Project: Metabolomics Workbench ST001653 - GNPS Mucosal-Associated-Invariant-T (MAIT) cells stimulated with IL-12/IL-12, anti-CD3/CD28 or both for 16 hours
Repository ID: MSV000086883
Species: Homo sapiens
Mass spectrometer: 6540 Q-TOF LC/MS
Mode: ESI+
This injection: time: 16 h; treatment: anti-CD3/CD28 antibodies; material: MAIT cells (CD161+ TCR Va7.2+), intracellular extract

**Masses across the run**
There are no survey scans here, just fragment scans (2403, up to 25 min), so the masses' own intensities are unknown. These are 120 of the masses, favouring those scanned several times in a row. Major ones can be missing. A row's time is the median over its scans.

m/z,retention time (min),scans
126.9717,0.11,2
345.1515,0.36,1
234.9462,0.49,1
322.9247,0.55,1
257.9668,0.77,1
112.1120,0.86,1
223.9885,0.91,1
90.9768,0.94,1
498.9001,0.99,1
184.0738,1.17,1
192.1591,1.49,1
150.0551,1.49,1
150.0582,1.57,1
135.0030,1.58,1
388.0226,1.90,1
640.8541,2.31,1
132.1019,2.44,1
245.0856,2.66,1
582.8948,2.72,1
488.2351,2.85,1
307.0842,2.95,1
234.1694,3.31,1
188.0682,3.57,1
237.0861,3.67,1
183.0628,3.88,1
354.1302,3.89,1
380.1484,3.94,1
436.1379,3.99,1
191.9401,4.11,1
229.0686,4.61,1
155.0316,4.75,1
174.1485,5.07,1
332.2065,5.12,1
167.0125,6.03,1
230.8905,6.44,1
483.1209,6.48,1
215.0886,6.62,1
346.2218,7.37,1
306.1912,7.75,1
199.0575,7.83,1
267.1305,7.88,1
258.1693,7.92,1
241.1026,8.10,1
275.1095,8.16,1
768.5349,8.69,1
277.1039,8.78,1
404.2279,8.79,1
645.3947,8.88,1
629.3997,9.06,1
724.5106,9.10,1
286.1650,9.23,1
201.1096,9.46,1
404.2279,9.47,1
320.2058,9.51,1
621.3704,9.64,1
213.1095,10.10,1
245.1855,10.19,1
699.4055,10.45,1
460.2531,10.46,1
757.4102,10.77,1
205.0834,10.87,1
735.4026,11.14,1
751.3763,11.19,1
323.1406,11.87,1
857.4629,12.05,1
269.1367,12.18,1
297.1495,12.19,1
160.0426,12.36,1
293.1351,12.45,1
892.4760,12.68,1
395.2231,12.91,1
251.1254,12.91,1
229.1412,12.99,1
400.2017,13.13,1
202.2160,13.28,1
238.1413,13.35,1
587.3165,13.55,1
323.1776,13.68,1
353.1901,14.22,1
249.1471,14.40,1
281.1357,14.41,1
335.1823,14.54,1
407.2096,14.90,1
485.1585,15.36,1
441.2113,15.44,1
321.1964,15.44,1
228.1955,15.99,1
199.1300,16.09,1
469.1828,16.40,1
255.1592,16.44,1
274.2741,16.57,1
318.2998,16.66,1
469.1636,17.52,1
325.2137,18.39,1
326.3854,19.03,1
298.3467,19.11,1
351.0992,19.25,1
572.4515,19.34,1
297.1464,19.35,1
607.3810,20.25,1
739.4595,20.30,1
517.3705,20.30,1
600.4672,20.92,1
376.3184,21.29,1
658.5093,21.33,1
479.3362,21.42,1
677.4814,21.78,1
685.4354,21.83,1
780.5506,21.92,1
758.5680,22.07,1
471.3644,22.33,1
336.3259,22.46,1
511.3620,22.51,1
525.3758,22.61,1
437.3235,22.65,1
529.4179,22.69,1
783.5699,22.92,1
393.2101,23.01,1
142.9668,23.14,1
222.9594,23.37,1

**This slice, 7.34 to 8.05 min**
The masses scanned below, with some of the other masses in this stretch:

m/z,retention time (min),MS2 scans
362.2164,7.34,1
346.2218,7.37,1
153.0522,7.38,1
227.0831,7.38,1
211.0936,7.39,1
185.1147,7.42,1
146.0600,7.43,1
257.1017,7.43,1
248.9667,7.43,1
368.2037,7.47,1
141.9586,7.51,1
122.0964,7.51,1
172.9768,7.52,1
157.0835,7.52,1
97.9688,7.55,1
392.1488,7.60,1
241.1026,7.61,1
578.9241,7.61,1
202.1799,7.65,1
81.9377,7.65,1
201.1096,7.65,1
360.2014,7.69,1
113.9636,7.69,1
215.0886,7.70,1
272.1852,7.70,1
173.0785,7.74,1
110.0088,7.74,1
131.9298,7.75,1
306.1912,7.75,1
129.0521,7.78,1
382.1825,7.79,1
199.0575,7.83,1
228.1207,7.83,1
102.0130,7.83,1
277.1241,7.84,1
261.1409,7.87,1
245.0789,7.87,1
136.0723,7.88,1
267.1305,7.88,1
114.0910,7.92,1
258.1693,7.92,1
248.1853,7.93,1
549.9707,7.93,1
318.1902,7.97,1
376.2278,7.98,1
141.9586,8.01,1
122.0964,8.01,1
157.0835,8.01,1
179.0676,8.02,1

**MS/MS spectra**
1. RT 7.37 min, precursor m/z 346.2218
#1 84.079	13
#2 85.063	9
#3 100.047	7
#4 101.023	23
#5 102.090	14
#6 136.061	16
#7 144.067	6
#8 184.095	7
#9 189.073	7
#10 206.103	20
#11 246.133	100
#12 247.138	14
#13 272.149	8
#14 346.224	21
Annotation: Best ion formula, uncertain: C17H32NO6+. The call may need more than this one scan. (p = 0.55).
Peak formulas, by exact mass:
- 101.023 = C4H5O3+
- 206.103 = C8H16NO5+
- 246.133 = C11H20NO5+
- 272.149 = C13H22NO5+
- 346.224 = C17H32NO6+ precursor

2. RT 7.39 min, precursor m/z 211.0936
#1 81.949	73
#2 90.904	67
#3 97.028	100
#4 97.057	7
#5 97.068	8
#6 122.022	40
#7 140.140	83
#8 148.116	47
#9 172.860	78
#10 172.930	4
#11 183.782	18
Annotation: Best ion formula, uncertain: C9H16NaO4+. Some main peaks are unassigned, so the spectrum may be mixed.

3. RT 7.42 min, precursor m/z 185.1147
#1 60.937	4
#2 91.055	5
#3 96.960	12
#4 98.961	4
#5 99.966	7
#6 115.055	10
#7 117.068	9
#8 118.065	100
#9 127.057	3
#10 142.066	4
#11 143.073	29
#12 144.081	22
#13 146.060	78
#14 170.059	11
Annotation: No confident match or formula.

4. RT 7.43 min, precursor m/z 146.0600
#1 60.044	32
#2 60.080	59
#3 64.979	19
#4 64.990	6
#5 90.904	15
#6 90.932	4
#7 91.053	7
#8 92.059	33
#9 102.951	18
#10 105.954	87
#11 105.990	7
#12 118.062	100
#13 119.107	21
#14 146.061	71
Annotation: Best ion formula, uncertain: C9H8NO+. Some main peaks are unassigned, so the spectrum may be mixed.

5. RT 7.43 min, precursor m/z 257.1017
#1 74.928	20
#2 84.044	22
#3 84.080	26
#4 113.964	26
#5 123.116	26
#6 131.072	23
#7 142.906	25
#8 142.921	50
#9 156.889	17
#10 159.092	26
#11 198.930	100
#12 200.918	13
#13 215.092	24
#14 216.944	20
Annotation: Neutral losses: C2H2O to 215.092. Fragments with one fitting formula: 159.092 C10H11N2+, 123.116 C9H15+, 84.080 C5H10N+, 84.044 C4H6NO+. Commonly read as 159.092 (tryptophan immonium), 84.080 (lysine or pipecolate immonium), 84.044 (glutamate or glutamine fragment), though other structures fit.

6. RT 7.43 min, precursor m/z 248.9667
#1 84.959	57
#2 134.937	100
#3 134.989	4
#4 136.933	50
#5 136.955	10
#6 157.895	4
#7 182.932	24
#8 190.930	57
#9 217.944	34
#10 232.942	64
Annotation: Likely inorganic or metal-containing ion. (p = 0.65)

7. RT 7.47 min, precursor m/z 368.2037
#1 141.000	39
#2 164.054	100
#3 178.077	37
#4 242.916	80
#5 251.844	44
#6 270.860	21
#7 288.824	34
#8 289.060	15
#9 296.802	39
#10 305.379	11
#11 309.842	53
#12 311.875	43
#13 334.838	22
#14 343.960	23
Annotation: Best ion formula, uncertain: C17H31NNaO6+. This ion alone may not settle the call. Some main peaks are unassigned, so the spectrum may be mixed.

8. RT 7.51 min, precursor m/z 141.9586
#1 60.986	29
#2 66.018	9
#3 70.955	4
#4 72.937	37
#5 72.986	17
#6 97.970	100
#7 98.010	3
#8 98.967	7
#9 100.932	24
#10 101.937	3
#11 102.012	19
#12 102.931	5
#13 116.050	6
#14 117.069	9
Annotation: Likely inorganic or metal-containing ion. (p = 0.80)

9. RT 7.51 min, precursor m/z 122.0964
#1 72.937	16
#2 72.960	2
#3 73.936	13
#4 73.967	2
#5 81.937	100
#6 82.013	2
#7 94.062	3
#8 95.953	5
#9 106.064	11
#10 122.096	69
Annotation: Best ion formula, uncertain: C8H12N+. Some main peaks are unassigned, so the spectrum may be mixed.

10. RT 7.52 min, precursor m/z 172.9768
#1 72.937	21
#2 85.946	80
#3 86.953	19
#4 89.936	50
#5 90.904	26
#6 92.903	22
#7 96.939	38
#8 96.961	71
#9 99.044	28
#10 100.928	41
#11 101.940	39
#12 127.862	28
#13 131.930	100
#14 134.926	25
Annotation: Likely inorganic or metal-containing ion. (p = 0.65)

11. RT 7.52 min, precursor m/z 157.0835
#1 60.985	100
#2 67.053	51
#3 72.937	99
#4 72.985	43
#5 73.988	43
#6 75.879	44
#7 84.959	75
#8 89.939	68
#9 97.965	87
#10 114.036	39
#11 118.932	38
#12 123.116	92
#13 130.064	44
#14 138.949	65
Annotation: Unknown.

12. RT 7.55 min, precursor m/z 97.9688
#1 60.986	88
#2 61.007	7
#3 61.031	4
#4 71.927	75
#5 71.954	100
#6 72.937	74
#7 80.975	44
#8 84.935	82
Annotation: Likely inorganic or metal-containing ion. (p = 0.65)

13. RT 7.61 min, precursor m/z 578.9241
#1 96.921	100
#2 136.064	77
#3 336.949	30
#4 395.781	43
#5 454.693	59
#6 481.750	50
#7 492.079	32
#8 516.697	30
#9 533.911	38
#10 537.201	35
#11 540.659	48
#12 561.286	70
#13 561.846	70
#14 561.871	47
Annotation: Likely inorganic or metal-containing ion. (p = 0.65)

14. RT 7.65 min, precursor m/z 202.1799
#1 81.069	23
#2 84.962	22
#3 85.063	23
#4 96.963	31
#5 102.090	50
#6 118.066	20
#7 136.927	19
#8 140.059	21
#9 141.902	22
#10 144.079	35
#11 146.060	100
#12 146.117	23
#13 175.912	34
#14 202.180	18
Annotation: Best ion formula, uncertain: C11H24NO2+. Some main peaks are unassigned, so the spectrum may be mixed.

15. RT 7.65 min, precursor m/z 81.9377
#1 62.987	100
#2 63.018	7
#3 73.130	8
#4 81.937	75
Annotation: Likely inorganic or metal-containing ion. This scan alone may not settle the call. (p = 0.66)

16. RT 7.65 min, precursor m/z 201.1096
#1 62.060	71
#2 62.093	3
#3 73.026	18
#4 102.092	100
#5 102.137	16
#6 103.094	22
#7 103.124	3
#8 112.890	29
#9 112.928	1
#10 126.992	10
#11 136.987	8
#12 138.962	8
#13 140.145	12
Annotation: Fragments with one fitting formula: 62.060 C2H8NO+.

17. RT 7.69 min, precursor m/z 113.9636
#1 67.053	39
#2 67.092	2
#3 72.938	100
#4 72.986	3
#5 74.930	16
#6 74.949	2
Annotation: Likely inorganic or metal-containing ion. (p = 0.65)

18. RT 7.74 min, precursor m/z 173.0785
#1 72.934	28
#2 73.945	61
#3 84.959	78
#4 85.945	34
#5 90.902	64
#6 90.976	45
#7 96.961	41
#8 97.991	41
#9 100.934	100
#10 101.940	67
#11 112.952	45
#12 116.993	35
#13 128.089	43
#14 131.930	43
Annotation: Likely inorganic or metal-containing ion. This scan alone may not settle the call. (p = 0.78)

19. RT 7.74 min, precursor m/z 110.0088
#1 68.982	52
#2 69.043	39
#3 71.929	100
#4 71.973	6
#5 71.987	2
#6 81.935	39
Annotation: Likely inorganic or metal-containing ion. This scan alone may not settle the call. (p = 0.78)

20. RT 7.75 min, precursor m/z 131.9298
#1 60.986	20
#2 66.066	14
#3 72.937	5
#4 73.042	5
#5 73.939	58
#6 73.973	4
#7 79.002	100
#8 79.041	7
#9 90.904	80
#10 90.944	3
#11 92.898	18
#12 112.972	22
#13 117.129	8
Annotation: Likely inorganic or metal-containing ion. (p = 0.65)

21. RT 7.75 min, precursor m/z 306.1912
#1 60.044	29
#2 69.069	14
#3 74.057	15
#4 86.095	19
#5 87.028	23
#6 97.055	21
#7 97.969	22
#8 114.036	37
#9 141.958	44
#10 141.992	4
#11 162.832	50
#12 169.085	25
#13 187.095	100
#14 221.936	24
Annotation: Fragments with one fitting formula: 69.069 C5H9+, 60.044 C2H6NO+.

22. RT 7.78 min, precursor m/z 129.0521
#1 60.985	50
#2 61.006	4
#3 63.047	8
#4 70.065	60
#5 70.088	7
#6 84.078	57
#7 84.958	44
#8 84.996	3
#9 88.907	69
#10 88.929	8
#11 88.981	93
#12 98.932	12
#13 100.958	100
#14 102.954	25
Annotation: Likely inorganic or metal-containing ion. This scan alone may not settle the call. (p = 0.77)

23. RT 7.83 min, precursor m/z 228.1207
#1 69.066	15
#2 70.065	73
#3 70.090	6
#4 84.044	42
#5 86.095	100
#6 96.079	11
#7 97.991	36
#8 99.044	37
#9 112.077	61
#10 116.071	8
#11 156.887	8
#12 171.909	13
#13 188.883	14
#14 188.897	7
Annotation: Best ion formula, uncertain: C9H19NNaO4+. (p = 0.60).
Peak formulas, by exact mass:
- 70.065 = C4H8N+
- 84.044 = C4H6NO+
- 96.079 = C4H11NNa+
- 99.044 = C5H7O2+
- 112.077 = C6H10NO+
- 116.071 = C5H10NO2+

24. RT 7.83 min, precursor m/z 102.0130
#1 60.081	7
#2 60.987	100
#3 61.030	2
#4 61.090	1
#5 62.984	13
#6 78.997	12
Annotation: Likely inorganic or metal-containing ion. (p = 0.80)

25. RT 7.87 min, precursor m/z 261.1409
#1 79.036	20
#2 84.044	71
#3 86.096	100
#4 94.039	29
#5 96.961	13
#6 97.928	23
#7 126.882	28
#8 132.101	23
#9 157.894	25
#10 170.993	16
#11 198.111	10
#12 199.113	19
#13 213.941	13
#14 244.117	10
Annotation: Fragments with one fitting formula: 94.039 C4H4N3+, 86.096 C5H12N+. Commonly read as 86.096 (leucine or isoleucine immonium), though other structures fit.

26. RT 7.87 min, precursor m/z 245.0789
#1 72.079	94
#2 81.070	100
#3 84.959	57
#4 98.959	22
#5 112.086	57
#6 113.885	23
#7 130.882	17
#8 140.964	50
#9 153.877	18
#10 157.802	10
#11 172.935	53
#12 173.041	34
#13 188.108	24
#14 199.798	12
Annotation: Fragments with one fitting formula: 81.070 C6H9+.

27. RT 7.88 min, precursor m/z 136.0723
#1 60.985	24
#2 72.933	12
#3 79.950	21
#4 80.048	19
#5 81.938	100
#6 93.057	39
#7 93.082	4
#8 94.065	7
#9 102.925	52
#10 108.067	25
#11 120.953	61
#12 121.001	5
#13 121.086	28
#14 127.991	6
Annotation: Best ion formula, uncertain: C6H11NNaO+. This ion alone may not settle the call. Some main peaks are unassigned, so the spectrum may be mixed.

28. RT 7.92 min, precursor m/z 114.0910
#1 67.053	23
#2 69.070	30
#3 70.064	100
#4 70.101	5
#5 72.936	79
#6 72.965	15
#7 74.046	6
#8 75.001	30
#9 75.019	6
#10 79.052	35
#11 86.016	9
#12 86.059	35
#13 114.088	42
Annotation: Ion formula C6H12NO+; adduct and structure open. This scan alone may not settle the call.

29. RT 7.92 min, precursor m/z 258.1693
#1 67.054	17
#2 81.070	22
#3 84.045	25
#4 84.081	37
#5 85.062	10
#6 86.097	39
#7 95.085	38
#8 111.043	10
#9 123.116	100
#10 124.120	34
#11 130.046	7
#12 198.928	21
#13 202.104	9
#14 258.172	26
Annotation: Ion formula C13H24NO4+; adduct and structure open. (p = 0.91).
Peak formulas, by exact mass:
- 67.054 = C5H7+
- 81.070 = C6H9+
- 84.045 = C4H6NO+
- 84.081 = C5H10N+
- 86.097 = C5H12N+
- 95.085 = C7H11+
- 111.043 = C6H7O2+
- 123.116 = C9H15+
- 258.172 = C13H24NO4+ precursor

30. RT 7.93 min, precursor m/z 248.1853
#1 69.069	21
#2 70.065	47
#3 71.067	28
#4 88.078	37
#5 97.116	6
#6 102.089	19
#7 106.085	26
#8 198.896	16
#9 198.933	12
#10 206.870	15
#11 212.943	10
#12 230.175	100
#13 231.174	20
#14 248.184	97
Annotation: Best ion formula, uncertain: C12H26NO4+.

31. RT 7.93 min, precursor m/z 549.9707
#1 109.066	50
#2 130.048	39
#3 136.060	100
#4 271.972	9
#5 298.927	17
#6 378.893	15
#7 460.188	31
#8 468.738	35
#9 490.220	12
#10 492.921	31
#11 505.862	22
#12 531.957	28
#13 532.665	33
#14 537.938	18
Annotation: Tentative formulas, best first: C18H12BrF3N3O9+ 0.23.

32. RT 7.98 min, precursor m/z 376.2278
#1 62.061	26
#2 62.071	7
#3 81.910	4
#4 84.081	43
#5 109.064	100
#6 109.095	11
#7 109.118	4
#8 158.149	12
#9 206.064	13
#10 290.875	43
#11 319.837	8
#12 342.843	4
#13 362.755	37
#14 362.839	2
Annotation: Fragments with one fitting formula: 84.081 C5H10N+, 62.061 C2H8NO+. Commonly read as 84.081 (lysine or pipecolate immonium), though other structures fit.

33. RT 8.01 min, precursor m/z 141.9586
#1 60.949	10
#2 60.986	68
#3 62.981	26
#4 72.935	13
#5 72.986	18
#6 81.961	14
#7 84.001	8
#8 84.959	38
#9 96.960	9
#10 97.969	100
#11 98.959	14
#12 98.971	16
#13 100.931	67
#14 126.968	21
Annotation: Likely inorganic or metal-containing ion. (p = 0.80)

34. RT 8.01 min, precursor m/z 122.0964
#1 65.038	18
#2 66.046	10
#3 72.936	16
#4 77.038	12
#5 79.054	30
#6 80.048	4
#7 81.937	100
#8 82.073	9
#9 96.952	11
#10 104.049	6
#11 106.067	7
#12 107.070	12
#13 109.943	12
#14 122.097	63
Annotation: Ion formula C8H12N+; adduct and structure open. Some main peaks are unassigned, so the spectrum may be mixed.

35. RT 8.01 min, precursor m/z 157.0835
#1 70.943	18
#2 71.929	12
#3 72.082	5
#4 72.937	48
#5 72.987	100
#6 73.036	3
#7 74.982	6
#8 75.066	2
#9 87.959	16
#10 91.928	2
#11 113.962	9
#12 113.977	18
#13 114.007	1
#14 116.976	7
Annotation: Likely inorganic or metal-containing ion. (p = 0.80)

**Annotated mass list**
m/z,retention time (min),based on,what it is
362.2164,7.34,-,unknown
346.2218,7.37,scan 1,tentatively C17H32NO6+
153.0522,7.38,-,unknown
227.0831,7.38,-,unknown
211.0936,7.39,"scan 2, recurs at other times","tentatively C9H16NaO4+ (the spectrum may be mixed) (perhaps background, or a peak's tail)"
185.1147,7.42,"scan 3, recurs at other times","unknown (perhaps background, or a peak's tail)"
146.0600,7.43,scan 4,tentatively C9H8NO+ (the spectrum may be mixed)
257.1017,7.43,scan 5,unknown
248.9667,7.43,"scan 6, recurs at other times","probably an inorganic or metal-containing ion (perhaps background, or a peak's tail)"
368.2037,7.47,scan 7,tentatively C17H31NNaO6+ (the spectrum may be mixed)
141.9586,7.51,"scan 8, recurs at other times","probably an inorganic or metal-containing ion (perhaps background, or a peak's tail)"
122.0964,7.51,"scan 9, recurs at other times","tentatively C8H12N+ (the spectrum may be mixed) (perhaps background, or a peak's tail)"
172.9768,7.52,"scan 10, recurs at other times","probably an inorganic or metal-containing ion (perhaps background, or a peak's tail)"
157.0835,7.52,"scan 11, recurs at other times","unknown (perhaps background, or a peak's tail)"
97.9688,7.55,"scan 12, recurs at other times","probably an inorganic or metal-containing ion (perhaps background, or a peak's tail)"
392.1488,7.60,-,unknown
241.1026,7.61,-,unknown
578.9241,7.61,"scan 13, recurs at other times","probably an inorganic or metal-containing ion (perhaps background, or a peak's tail)"
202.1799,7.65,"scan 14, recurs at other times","tentatively C11H24NO2+ (the spectrum may be mixed) (perhaps background, or a peak's tail)"
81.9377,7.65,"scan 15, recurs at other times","probably an inorganic or metal-containing ion (perhaps background, or a peak's tail)"
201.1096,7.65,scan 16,unknown
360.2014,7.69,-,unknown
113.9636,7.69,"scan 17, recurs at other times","probably an inorganic or metal-containing ion (perhaps background, or a peak's tail)"
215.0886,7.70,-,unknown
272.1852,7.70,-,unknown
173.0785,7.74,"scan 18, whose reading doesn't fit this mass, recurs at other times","unknown (perhaps background, or a peak's tail)"
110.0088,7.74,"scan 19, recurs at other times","probably an inorganic or metal-containing ion (perhaps background, or a peak's tail)"
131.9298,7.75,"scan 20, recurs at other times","probably an inorganic or metal-containing ion (perhaps background, or a peak's tail)"
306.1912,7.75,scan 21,unknown
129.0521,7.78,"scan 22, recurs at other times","probably an inorganic or metal-containing ion (perhaps background, or a peak's tail)"
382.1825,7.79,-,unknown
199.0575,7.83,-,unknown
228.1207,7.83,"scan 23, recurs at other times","tentatively C9H19NNaO4+ (perhaps background, or a peak's tail)"
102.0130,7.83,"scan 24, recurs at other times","probably an inorganic or metal-containing ion (perhaps background, or a peak's tail)"
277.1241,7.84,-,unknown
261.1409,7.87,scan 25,unknown
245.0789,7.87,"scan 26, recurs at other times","unknown (perhaps background, or a peak's tail)"
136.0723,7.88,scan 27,tentatively C6H11NNaO+ (the spectrum may be mixed)
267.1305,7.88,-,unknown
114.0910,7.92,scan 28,probably C6H12NO+
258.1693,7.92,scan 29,C13H24NO4+
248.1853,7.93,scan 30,tentatively C12H26NO4+
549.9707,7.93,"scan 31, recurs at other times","unknown (perhaps background, or a peak's tail)"
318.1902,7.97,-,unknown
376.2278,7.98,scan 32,unknown
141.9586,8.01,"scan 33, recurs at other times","probably an inorganic or metal-containing ion (perhaps background, or a peak's tail)"
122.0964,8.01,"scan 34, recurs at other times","probably C8H12N+ (the spectrum may be mixed) (perhaps background, or a peak's tail)"
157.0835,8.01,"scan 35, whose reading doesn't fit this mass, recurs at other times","unknown (perhaps background, or a peak's tail)"
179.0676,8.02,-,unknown